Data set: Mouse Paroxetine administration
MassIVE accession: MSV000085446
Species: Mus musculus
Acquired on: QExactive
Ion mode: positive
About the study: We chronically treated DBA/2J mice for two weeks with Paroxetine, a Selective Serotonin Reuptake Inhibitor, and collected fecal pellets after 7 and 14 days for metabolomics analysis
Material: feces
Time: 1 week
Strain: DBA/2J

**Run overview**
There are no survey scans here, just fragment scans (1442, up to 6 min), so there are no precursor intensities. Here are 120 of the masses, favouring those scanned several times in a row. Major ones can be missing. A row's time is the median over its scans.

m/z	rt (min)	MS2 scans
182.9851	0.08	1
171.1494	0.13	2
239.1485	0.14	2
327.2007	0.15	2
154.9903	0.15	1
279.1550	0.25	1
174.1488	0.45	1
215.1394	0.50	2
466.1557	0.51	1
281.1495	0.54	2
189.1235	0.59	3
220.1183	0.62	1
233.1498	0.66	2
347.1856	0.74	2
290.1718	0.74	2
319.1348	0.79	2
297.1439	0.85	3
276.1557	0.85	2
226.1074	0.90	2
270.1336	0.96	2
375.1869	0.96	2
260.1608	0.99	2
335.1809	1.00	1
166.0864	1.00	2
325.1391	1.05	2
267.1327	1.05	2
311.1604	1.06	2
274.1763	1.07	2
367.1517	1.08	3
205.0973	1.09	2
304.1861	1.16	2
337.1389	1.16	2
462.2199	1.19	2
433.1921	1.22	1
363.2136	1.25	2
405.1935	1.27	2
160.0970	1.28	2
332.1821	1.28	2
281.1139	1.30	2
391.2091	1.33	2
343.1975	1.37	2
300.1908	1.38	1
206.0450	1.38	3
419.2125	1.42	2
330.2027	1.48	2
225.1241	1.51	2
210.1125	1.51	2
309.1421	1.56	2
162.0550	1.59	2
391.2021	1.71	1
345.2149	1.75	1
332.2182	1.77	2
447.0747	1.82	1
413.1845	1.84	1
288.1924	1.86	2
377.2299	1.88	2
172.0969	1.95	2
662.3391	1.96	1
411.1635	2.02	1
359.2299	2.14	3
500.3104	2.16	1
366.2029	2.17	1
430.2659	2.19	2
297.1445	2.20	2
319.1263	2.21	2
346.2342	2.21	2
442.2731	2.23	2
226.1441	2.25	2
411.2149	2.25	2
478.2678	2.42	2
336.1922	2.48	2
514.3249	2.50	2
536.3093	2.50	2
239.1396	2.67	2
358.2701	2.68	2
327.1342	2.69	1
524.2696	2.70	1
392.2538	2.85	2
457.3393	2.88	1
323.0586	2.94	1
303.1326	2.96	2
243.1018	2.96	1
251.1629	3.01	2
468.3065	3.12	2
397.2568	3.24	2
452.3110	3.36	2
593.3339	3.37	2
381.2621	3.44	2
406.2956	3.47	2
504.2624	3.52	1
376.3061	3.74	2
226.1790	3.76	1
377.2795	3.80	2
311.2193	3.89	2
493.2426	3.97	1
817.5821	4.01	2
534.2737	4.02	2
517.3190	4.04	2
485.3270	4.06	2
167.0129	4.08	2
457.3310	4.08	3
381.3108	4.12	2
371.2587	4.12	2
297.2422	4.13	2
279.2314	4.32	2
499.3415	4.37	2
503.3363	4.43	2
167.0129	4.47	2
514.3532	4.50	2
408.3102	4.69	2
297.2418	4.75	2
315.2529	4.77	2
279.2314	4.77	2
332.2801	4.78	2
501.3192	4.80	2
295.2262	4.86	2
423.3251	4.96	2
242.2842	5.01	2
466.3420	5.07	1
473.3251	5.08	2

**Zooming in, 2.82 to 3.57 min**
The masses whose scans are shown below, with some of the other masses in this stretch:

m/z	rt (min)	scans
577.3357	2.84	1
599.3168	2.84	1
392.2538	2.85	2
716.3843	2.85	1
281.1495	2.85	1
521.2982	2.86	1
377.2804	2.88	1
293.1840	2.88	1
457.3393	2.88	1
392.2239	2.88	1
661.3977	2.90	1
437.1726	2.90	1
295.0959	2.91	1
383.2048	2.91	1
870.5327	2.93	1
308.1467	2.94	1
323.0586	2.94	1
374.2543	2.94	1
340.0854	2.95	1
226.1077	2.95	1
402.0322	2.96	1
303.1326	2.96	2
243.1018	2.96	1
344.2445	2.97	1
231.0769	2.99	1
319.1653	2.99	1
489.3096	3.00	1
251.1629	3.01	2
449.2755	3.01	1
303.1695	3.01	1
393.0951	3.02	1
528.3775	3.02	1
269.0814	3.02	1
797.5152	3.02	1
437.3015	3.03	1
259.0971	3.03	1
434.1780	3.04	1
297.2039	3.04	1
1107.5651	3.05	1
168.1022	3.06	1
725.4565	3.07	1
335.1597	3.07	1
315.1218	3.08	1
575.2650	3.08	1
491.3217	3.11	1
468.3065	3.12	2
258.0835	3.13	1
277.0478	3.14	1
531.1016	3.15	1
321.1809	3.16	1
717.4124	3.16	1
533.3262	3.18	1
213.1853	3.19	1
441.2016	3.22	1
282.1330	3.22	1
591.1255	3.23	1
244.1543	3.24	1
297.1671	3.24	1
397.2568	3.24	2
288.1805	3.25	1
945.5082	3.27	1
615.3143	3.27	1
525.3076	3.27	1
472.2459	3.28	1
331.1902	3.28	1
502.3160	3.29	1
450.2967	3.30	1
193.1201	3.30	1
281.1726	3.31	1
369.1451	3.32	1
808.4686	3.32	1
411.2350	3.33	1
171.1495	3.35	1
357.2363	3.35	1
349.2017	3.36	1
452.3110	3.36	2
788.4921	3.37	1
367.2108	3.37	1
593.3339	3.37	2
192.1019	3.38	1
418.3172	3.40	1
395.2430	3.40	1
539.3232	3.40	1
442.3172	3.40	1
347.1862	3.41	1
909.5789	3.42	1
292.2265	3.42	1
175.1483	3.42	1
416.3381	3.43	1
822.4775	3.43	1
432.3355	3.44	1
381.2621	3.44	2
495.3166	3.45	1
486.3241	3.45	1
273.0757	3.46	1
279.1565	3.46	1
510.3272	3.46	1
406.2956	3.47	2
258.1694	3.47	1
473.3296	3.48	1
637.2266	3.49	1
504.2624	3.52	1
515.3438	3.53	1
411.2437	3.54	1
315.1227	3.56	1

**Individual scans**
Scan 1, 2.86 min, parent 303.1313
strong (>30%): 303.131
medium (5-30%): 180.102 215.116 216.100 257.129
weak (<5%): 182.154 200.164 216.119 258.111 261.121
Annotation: Ion formula C14H20N2NaO4+; adduct and structure open. Confidence 0.96. Likely class: Carboxylic acids and derivatives. Another ion of the same compound would help confirm this.
Peak assignments:
  303.131 C14H20N2NaO4+ (precursor)
  261.121 C12H18N2NaO3+
  258.111 C13H17NNaO3+
  216.100 C11H15NNaO2+
  215.116 C11H16N2NaO+
  182.154 C11H20NO+
  180.102 C10H14NO2+

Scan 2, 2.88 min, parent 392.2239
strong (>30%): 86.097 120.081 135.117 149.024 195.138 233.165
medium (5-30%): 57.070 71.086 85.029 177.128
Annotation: By mass alone: 135.117 C10H15+, 120.081 C8H10N+, 86.097 C5H12N+, 85.029 C4H5O2+, 71.086 C5H11+, 57.070 C4H9+.

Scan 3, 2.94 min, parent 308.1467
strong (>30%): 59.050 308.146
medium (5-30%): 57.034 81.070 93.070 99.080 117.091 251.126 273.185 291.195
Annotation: By mass alone: 93.070 C7H9+, 81.070 C6H9+, 59.050 C3H7O+, 57.034 C3H5O+.

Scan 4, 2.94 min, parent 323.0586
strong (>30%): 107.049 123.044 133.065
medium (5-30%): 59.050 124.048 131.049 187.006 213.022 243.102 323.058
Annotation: Ion C15H15O6S+, likely [M+H]+ of C15H14O6S; structure open. Confidence 0.97.
Ranked candidates for C15H14O6S [M+H]+:
  O=S(=O)(O)Oc1ccc(C2COc3cc(O)ccc3C2)cc1 0.31
  not listed 0.69
Peak assignments:
  323.058 C15H15O6S+ (precursor)
  243.102 C15H15O3+
  213.022 C9H9O4S+
  187.006 C7H7O4S+
  133.065 C9H9O+
  131.049 C9H7O+
  123.044 C7H7O2+
  107.049 C7H7O+
  59.050 C3H7O+

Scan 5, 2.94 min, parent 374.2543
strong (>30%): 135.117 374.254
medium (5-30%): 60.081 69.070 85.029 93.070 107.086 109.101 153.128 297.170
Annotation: Lipid: CAR 12:1;O2 (C19H35NO6, [M+H]+).
Peak assignments:
  374.254 C19H36NO6+ (precursor)
  297.170 C16H25O5+
  153.128 C10H17O+
  135.117 C10H15+
  109.101 C8H13+
  107.086 C8H11+
  93.070 C7H9+
  85.029 C4H5O2+
  69.070 C5H9+
  60.081 C3H10N+

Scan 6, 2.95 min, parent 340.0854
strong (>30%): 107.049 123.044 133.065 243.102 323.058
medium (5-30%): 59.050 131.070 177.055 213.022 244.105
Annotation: Appears at about the same time as scan 4, and together they fit one molecule, C15H14O6S, as [M+H]+ there and [M+NH4]+ here. So this ion is probably C15H18NO6S+.
Ranked candidates for C15H14O6S [M+NH4]+:
  O=S(=O)(O)Oc1ccc(C2COc3cc(O)ccc3C2)cc1 0.24
  O=S(=O)(O)Oc1cccc(C2COc3cc(O)ccc3C2)c1 (in silico) 0.03
  O=S(=O)(O)Oc1ccc2c(c1)OCC(c1ccc(O)cc1)C2 (in silico) 0.03
  not listed 0.70
Peak assignments:
  323.058 C15H15O6S+
  243.102 C15H15O3+
  213.022 C9H9O4S+
  177.055 C10H9O3+
  133.065 C9H9O+
  131.070 C6H11O3+
  123.044 C7H7O2+
  107.049 C7H7O+
  59.050 C3H7O+

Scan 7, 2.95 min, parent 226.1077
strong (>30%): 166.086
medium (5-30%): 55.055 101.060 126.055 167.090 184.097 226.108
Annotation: Ion formula C11H16NO4+; adduct and structure open. Confidence 1.00.
Peak assignments:
  226.108 C11H16NO4+ (precursor)
  184.097 C9H14NO3+
  166.086 C9H12NO2+
  126.055 C6H8NO2+
  101.060 C5H9O2+
  55.055 C4H7+

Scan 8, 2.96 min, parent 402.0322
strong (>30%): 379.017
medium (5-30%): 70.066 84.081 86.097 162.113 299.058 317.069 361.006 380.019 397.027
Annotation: By mass alone: 162.113 C7H16NO3+, 86.097 C5H12N+, 84.081 C5H10N+, 70.066 C4H8N+.

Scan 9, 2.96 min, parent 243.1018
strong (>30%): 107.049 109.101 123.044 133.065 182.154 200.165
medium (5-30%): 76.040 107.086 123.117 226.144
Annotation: Ion formula C15H15O3+; adduct and structure open.

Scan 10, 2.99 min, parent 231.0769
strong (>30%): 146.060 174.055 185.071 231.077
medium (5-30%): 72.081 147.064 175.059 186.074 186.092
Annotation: Ion C12H11N2O3+, likely [M+H]+ of C12H10N2O3; structure open. Confidence 0.98. Likely class: Carboxylic acids and derivatives.
Ranked candidates for C12H10N2O3 [M+H]+:
  2-(quinoline-2-carbonylamino)acetic acid, O=C(O)CNC(=O)c1ccc2ccccc2n1 0.45
  2-(isoquinoline-1-carbonylamino)acetic acid, O=C(O)CNC(=O)c1nccc2ccccc12 (in silico) 0.08
  not listed 0.47
Peak assignments:
  231.077 C12H11N2O3+ (precursor)
  185.071 C11H9N2O+
  174.055 C10H8NO2+
  146.060 C9H8NO+

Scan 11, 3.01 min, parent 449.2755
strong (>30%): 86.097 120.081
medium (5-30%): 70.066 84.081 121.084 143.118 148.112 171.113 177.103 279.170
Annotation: Ion C23H37N4O5+, likely [M+H]+ of C23H36N4O5; structure open. Confidence 0.94. Likely class: Polypeptides.
Peak assignments:
  279.170 C15H23N2O3+
  177.103 C10H13N2O+
  171.113 C8H15N2O2+
  148.112 C10H14N+
  143.118 C7H15N2O+
  120.081 C8H10N+
  86.097 C5H12N+
  84.081 C5H10N+
  70.066 C4H8N+

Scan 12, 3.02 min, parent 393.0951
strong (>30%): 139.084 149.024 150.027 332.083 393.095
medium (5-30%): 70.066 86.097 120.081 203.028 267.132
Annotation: By mass alone: 120.081 C8H10N+, 86.097 C5H12N+, 70.066 C4H8N+.

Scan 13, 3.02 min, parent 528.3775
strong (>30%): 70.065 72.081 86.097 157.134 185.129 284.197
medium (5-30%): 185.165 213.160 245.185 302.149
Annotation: Ion C26H50N5O6+, likely [M+H]+ of C26H49N5O6; structure open. Confidence 0.97. Likely class: Carboxylic acids and derivatives.
Peak assignments:
  302.149 C13H22N2O6+•
  284.197 C14H26N3O3+
  245.185 C12H25N2O3+
  213.160 C11H21N2O2+
  185.165 C10H21N2O+
  185.129 C9H17N2O2+
  157.134 C8H17N2O+
  86.097 C5H12N+
  72.081 C4H10N+
  70.065 C4H8N+

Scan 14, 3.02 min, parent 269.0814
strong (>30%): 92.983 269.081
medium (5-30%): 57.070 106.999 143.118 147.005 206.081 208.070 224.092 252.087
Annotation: By mass alone: 57.070 C4H9+.

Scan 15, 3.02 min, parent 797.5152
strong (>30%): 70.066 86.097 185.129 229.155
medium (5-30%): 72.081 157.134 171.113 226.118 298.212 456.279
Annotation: Ion C38H69N8O10+, likely [M+H]+ of C38H68N8O10; structure open. Confidence 0.91.
Peak assignments:
  298.212 C15H28N3O3+
  229.155 C11H21N2O3+
  226.118 C10H16N3O3+
  185.129 C9H17N2O2+
  171.113 C8H15N2O2+
  157.134 C8H17N2O+
  86.097 C5H12N+
  72.081 C4H10N+
  70.066 C4H8N+

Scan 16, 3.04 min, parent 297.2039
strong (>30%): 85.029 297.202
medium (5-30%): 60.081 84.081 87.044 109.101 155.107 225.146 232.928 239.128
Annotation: By mass alone: 87.044 C4H7O2+, 85.029 C4H5O2+, 84.081 C5H10N+, 60.081 C3H10N+.

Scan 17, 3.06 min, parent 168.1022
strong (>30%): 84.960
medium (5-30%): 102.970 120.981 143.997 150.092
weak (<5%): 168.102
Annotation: Ion formula C9H14NO2+; adduct and structure open. Much of the strong signal is not assigned to this ion.

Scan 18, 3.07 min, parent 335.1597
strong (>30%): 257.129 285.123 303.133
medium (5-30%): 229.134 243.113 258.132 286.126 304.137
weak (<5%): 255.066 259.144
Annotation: Ion C17H23N2O5+, likely [M+H]+ of C17H22N2O5; structure open. Confidence 0.99.
Peak assignments:
  303.133 C16H19N2O4+
  285.123 C16H17N2O3+
  259.144 C15H19N2O2+
  257.129 C15H17N2O2+
  243.113 C14H15N2O2+
  229.134 C14H17N2O+

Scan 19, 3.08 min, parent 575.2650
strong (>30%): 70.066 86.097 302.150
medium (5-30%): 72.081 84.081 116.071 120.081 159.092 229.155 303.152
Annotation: Tentative composition C30H35N6O6+. This scan alone may not settle the call. Confidence 0.82.
Peak assignments:
  302.150 C16H20N3O3+
  229.155 C11H21N2O3+
  159.092 C10H11N2+
  120.081 C8H10N+
  116.071 C5H10NO2+
  86.097 C5H12N+
  84.081 C5H10N+
  72.081 C4H10N+
  70.066 C4H8N+

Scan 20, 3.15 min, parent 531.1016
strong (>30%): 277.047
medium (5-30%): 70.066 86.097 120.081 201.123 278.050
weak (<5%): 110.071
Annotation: By mass alone: 120.081 C8H10N+, 86.097 C5H12N+, 70.066 C4H8N+.

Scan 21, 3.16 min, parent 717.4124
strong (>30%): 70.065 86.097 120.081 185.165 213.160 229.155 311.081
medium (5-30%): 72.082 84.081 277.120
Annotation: Ion C36H57N6O9+, likely [M+H]+ of C36H56N6O9; structure open. Confidence 0.97.
Peak assignments:
  311.081 C20H11N2O2+
  229.155 C11H21N2O3+
  213.160 C11H21N2O2+
  185.165 C10H21N2O+
  120.081 C8H10N+
  86.097 C5H12N+
  84.081 C5H10N+
  72.082 C4H10N+
  70.065 C4H8N+

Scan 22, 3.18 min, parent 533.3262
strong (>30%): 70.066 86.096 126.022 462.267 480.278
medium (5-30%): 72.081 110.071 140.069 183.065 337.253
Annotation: [M+NH4]+ of C26H45NO7S; a weak lead is taurohyocholic acid, CC(CCC(=O)NCCS(=O)(=O)O)C1CCC2C3C(O)C(O)C4CC(O)CCC4(C)C3CCC12C or something close to it. Confidence 0.64.
Ranked candidates for C26H45NO7S [M+NH4]+:
  taurohyocholic acid, CC(CCC(=O)NCCS(=O)(=O)O)C1CCC2C3C(O)C(O)C4CC(O)CCC4(C)C3CCC12C 0.18
  CC(CCC(=O)NCCS(=O)(=O)O)C1CCC2C3(O)CCC4CC(O)CCC4(C)C3CC(O)C12C 0.09
  not listed 0.73
Peak assignments:
  480.278 C26H42NO5S+
  462.267 C26H40NO4S+
  183.065 C9H11O4+
  126.022 C2H8NO3S+
  86.096 C5H12N+
  72.081 C4H10N+
  70.066 C4H8N+

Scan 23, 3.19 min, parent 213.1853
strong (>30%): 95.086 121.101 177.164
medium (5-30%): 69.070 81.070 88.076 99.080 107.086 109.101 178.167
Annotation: Ion C13H25O2+, likely [M+H]+ of C13H24O2; structure open. Confidence 0.87.
Peak assignments:
  177.164 C13H21+
  109.101 C8H13+
  107.086 C8H11+
  99.080 C6H11O+
  95.086 C7H11+
  81.070 C6H9+
  69.070 C5H9+

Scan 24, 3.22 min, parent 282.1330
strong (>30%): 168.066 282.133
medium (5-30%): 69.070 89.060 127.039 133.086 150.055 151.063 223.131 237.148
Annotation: Tentative composition C14H20NO5+. Confidence 0.55.
Peak assignments:
  282.133 C14H20NO5+ (precursor)
  168.066 C8H10NO3+
  151.063 C8H9NO2+•
  150.055 C8H8NO2+
  133.086 C6H13O3+
  127.039 C6H7O3+
  89.060 C4H9O2+
  69.070 C5H9+

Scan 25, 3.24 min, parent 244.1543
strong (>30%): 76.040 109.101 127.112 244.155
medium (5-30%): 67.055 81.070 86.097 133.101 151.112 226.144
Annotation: Ion formula C12H22NO4+; adduct and structure open. Confidence 1.00.
Peak assignments:
  244.155 C12H22NO4+ (precursor)
  226.144 C12H20NO3+
  151.112 C10H15O+
  133.101 C10H13+
  127.112 C8H15O+
  109.101 C8H13+
  86.097 C5H12N+
  81.070 C6H9+
  76.040 C2H6NO2+
  67.055 C5H7+

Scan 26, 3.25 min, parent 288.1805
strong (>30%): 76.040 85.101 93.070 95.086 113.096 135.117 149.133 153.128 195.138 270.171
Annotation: Ion C14H26NO5+, likely [M+H]+ of C14H25NO5; structure open. Confidence 0.80.
Peak assignments:
  270.171 C14H24NO4+
  195.138 C12H19O2+
  153.128 C10H17O+
  149.133 C11H17+
  135.117 C10H15+
  113.096 C7H13O+
  95.086 C7H11+
  93.070 C7H9+
  85.101 C6H13+
  76.040 C2H6NO2+

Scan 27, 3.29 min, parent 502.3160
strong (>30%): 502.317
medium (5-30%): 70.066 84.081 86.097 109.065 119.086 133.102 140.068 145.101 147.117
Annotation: Tentative composition C29H44NO6+. Confidence 0.88.
Peak assignments:
  502.317 C29H44NO6+ (precursor)
  147.117 C11H15+
  145.101 C11H13+
  133.102 C10H13+
  119.086 C9H11+
  109.065 C7H9O+
  86.097 C5H12N+
  84.081 C5H10N+
  70.066 C4H8N+

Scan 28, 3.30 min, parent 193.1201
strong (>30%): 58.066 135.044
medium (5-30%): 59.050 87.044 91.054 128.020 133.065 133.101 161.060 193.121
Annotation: Ion formula C12H17O2+; adduct and structure open. Confidence 0.92.
Peak assignments:
  193.121 C12H17O2+ (precursor)
  135.044 C8H7O2+
  133.101 C10H13+
  133.065 C9H9O+
  91.054 C7H7+
  87.044 C4H7O2+
  59.050 C3H7O+

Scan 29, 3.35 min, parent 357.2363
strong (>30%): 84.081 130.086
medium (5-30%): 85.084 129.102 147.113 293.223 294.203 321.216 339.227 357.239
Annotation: Ion C18H33N2O5+, likely [M+H]+ of C18H32N2O5; structure open. Confidence 0.96. Likely class: Carboxylic acids and derivatives.
Peak assignments:
  357.239 C18H33N2O5+ (precursor)
  339.227 C18H31N2O4+
  293.223 C17H29N2O2+
  147.113 C6H15N2O2+
  130.086 C6H12NO2+
  129.102 C6H13N2O+
  84.081 C5H10N+

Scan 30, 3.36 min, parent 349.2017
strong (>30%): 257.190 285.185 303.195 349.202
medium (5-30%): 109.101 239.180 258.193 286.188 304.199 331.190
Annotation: Ion C20H29O5+, likely [M+H]+ of C20H28O5; structure open. Confidence 0.98.
Ranked candidates for C20H28O5 [M+H]+:
  Gibberellin A53, C=C1CC23CC1(O)CCC2C1(C)CCCC(C)(C(=O)O)C1C3C(=O)O 0.09
  C=C1CC23CC1CCC2C1(CO)CCCC(C)(C(=O)O)C1C3C(=O)O 0.07
  C=C1CC2(C=O)CC1CCC2C1(C)CCCC(C)(C(=O)O)C1C(=O)O 0.03
  not listed 0.81
Peak assignments:
  349.202 C20H29O5+ (precursor)
  331.190 C20H27O4+
  303.195 C19H27O3+
  285.185 C19H25O2+
  257.190 C18H25O+
  239.180 C18H23+
  109.101 C8H13+

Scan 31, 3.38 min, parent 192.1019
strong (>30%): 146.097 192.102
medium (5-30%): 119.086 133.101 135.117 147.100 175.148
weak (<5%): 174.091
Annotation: Ion formula C11H14NO2+; adduct and structure open. Confidence 0.99.
Peak assignments:
  192.102 C11H14NO2+ (precursor)
  174.091 C11H12NO+
  146.097 C10H12N+
  133.101 C10H13+
  119.086 C9H11+

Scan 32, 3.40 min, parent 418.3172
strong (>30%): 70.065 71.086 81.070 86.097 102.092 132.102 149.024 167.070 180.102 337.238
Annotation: Tentative formulas, best first: C22H44NO6+ 0.67. Under C22H44NO6+: peaks explained: 337.238 C20H33O4+, 180.102 C10H14NO2+, 167.070 C9H11O3+, 149.024 C8H5O3+, 81.070 C6H9+, 71.086 C5H11+.

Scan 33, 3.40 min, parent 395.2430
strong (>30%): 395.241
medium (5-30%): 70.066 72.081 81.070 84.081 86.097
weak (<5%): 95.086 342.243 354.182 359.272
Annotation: By mass alone: 95.086 C7H11+, 86.097 C5H12N+, 84.081 C5H10N+, 81.070 C6H9+, 72.081 C4H10N+, 70.066 C4H8N+. Tentative formulas, best first: C23H31N4O2+ 0.36.

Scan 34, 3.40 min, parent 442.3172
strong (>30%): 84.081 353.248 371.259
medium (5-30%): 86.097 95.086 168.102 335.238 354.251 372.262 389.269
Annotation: Ion formula C24H44NO6+; adduct and structure open. Confidence 1.00. Likely class: Steroids and steroid derivatives.
Peak assignments:
  389.269 C24H37O4+
  371.259 C24H35O3+
  353.248 C24H33O2+
  168.102 C9H14NO2+
  95.086 C7H11+

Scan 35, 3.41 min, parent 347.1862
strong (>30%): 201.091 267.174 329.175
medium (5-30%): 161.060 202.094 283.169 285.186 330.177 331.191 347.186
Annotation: Ion formula C20H27O5+; adduct and structure open. Confidence 1.00.
Peak assignments:
  347.186 C20H27O5+ (precursor)
  329.175 C20H25O4+
  285.186 C19H25O2+
  283.169 C19H23O2+
  267.174 C19H23O+
  201.091 C13H13O2+
  161.060 C10H9O2+

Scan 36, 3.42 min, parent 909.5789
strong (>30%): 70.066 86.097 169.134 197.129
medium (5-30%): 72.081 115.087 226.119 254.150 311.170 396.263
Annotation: By mass alone: 115.087 C5H11N2O+, 86.097 C5H12N+, 72.081 C4H10N+, 70.066 C4H8N+.

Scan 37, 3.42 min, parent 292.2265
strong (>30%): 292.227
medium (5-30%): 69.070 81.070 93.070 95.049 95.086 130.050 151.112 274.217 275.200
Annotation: Ion formula C18H30NO2+; adduct and structure open. Confidence 0.98.
Peak assignments:
  292.227 C18H30NO2+ (precursor)
  275.200 C18H27O2+
  274.217 C18H28NO+
  151.112 C10H15O+
  95.086 C7H11+
  95.049 C6H7O+
  93.070 C7H9+
  81.070 C6H9+
  69.070 C5H9+

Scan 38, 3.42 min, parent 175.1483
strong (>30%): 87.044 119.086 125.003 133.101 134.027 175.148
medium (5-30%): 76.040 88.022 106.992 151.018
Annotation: Losses from the precursor: C3H6 to 133.101, C4H8 to 119.086. By mass alone: 133.101 C10H13+, 119.086 C9H11+.

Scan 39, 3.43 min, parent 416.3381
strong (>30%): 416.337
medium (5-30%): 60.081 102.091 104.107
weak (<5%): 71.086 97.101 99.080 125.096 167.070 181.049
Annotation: Tentative composition C23H46NO5+. Confidence 0.85.
Peak assignments:
  416.337 C23H46NO5+ (precursor)
  167.070 C9H11O3+
  125.096 C8H13O+
  104.107 C5H14NO+
  102.091 C5H12NO+
  99.080 C6H11O+
  97.101 C7H13+
  71.086 C5H11+
  60.081 C3H10N+

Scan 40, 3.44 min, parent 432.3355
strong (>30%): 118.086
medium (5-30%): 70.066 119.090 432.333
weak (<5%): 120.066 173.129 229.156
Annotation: By mass alone: 118.086 C5H12NO2+, 70.066 C4H8N+.

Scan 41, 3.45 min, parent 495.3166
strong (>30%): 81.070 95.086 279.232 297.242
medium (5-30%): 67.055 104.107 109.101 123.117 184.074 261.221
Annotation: By mass alone: 123.117 C9H15+, 109.101 C8H13+, 104.107 C5H14NO+, 95.086 C7H11+, 81.070 C6H9+, 67.055 C5H7+.

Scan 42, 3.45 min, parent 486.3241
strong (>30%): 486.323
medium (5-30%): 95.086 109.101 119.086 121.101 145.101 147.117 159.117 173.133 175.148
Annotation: Tentative formulas, best first: C26H48NO5S+ 0.50; C29H44NO5+ 0.14. Under C26H48NO5S+: fragments: 175.148 C13H19+, 173.133 C13H17+, 159.117 C12H15+, 147.117 C11H15+, 145.101 C11H13+, 121.101 C9H13+, 119.086 C9H11+, 109.101 C8H13+, 95.086 C7H11+.

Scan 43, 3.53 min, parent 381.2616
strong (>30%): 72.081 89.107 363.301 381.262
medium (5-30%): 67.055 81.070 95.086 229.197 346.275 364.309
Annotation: Tentative composition C20H38NaO5+. Another ion of the same compound would help confirm this. Much of the strong signal is not assigned to this ion.

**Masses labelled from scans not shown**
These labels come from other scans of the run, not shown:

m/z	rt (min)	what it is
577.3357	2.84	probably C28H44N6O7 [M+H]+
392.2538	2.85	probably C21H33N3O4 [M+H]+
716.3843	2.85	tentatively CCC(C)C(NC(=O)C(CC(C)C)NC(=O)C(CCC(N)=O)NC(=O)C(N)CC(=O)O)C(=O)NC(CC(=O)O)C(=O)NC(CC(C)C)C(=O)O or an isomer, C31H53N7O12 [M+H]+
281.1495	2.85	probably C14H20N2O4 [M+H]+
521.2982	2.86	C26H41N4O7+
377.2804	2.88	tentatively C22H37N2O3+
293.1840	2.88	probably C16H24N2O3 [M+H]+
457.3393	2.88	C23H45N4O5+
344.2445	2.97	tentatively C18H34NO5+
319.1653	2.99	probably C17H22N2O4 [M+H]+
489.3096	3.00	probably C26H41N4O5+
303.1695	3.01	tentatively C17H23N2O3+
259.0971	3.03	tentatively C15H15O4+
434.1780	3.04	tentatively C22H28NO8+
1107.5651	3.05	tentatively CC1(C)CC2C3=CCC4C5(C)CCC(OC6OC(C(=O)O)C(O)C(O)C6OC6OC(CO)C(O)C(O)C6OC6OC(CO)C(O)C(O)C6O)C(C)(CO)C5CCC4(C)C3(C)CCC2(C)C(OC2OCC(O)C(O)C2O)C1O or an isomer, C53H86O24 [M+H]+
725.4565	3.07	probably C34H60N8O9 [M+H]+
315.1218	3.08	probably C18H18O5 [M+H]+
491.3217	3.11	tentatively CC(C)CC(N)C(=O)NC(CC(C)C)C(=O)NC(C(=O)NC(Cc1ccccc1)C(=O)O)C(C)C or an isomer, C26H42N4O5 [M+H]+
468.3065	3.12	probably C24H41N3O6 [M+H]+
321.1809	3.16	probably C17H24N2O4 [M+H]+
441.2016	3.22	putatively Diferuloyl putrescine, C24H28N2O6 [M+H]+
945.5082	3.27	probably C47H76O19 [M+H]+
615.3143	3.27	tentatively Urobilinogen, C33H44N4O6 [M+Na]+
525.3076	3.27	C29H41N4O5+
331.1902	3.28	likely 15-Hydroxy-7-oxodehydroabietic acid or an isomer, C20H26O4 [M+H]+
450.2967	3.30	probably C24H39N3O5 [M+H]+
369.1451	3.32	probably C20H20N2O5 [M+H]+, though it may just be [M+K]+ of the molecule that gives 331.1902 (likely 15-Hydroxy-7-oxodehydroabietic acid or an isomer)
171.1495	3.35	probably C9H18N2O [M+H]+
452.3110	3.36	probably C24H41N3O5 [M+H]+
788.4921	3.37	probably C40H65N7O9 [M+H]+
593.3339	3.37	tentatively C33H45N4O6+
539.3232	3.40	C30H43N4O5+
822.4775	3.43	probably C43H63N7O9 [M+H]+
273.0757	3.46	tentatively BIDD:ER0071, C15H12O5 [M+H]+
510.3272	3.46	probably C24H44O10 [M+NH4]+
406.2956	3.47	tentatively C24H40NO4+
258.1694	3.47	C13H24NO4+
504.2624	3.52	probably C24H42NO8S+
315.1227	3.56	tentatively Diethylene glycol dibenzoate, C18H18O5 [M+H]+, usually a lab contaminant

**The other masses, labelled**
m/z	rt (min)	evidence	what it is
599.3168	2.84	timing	probably [M+Na]+ of the molecule that gives 577.3357 (C28H44N6O7)
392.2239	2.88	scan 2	not assigned
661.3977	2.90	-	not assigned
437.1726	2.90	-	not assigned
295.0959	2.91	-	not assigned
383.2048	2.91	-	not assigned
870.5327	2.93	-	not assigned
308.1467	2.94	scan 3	not assigned
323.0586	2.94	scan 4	probably C15H14O6S [M+H]+
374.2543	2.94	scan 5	CAR 12:1;O2, C19H35NO6 [M+H]+
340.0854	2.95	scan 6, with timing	probably [M+NH4]+ of the molecule that gives 323.0586 (C15H14O6S)
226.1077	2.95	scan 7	C11H16NO4+
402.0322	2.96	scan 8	not assigned
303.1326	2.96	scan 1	probably C14H20N2NaO4+
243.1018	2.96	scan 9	probably C15H15O3+
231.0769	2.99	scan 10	probably C12H10N2O3 [M+H]+
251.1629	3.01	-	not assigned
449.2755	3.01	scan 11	probably C23H36N4O5 [M+H]+
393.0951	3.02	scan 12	not assigned
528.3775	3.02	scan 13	probably C26H49N5O6 [M+H]+
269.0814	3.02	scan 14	not assigned
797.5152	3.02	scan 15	probably C38H68N8O10 [M+H]+
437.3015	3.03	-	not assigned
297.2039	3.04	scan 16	not assigned
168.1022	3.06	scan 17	probably C9H14NO2+ (the spectrum may be mixed)
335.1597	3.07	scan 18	probably C17H22N2O5 [M+H]+
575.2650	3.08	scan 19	tentatively C30H35N6O6+
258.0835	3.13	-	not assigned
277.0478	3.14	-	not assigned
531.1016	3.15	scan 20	not assigned
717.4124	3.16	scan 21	probably C36H56N6O9 [M+H]+
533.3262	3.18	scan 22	tentatively taurohyocholic acid or an isomer, C26H45NO7S [M+NH4]+
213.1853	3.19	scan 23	probably C13H24O2 [M+H]+
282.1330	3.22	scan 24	tentatively C14H20NO5+
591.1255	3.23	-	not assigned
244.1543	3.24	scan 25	C12H22NO4+
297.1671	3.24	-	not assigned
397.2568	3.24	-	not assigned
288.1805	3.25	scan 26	probably C14H25NO5 [M+H]+
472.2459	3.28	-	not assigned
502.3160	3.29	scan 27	tentatively C29H44NO6+
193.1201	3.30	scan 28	C12H17O2+
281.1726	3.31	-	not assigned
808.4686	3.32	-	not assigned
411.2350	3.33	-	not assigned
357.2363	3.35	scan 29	probably C18H32N2O5 [M+H]+
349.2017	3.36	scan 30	probably C20H28O5 [M+H]+
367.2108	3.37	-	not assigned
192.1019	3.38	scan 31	C11H14NO2+
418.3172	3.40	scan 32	not assigned
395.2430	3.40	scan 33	not assigned
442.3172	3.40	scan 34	C24H44NO6+
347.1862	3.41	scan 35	C20H27O5+
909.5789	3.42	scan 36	not assigned
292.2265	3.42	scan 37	C18H30NO2+
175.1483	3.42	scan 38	not assigned
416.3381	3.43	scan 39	tentatively C23H46NO5+
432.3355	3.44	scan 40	not assigned
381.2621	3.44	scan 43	tentatively C20H38NaO5+ (the spectrum may be mixed)
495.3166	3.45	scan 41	not assigned
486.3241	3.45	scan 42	not assigned
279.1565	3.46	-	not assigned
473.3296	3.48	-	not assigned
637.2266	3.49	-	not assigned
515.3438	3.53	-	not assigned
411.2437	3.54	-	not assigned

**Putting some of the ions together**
- At 2.84 min, 2 masses probably come from one molecule, C28H44N6O7: 577.3357 [M+H]+ and 599.3168 [M+Na]+.
- At 2.94 min, 2 masses probably come from one molecule, C15H14O6S: 323.0586 [M+H]+ and 340.0854 [M+NH4]+.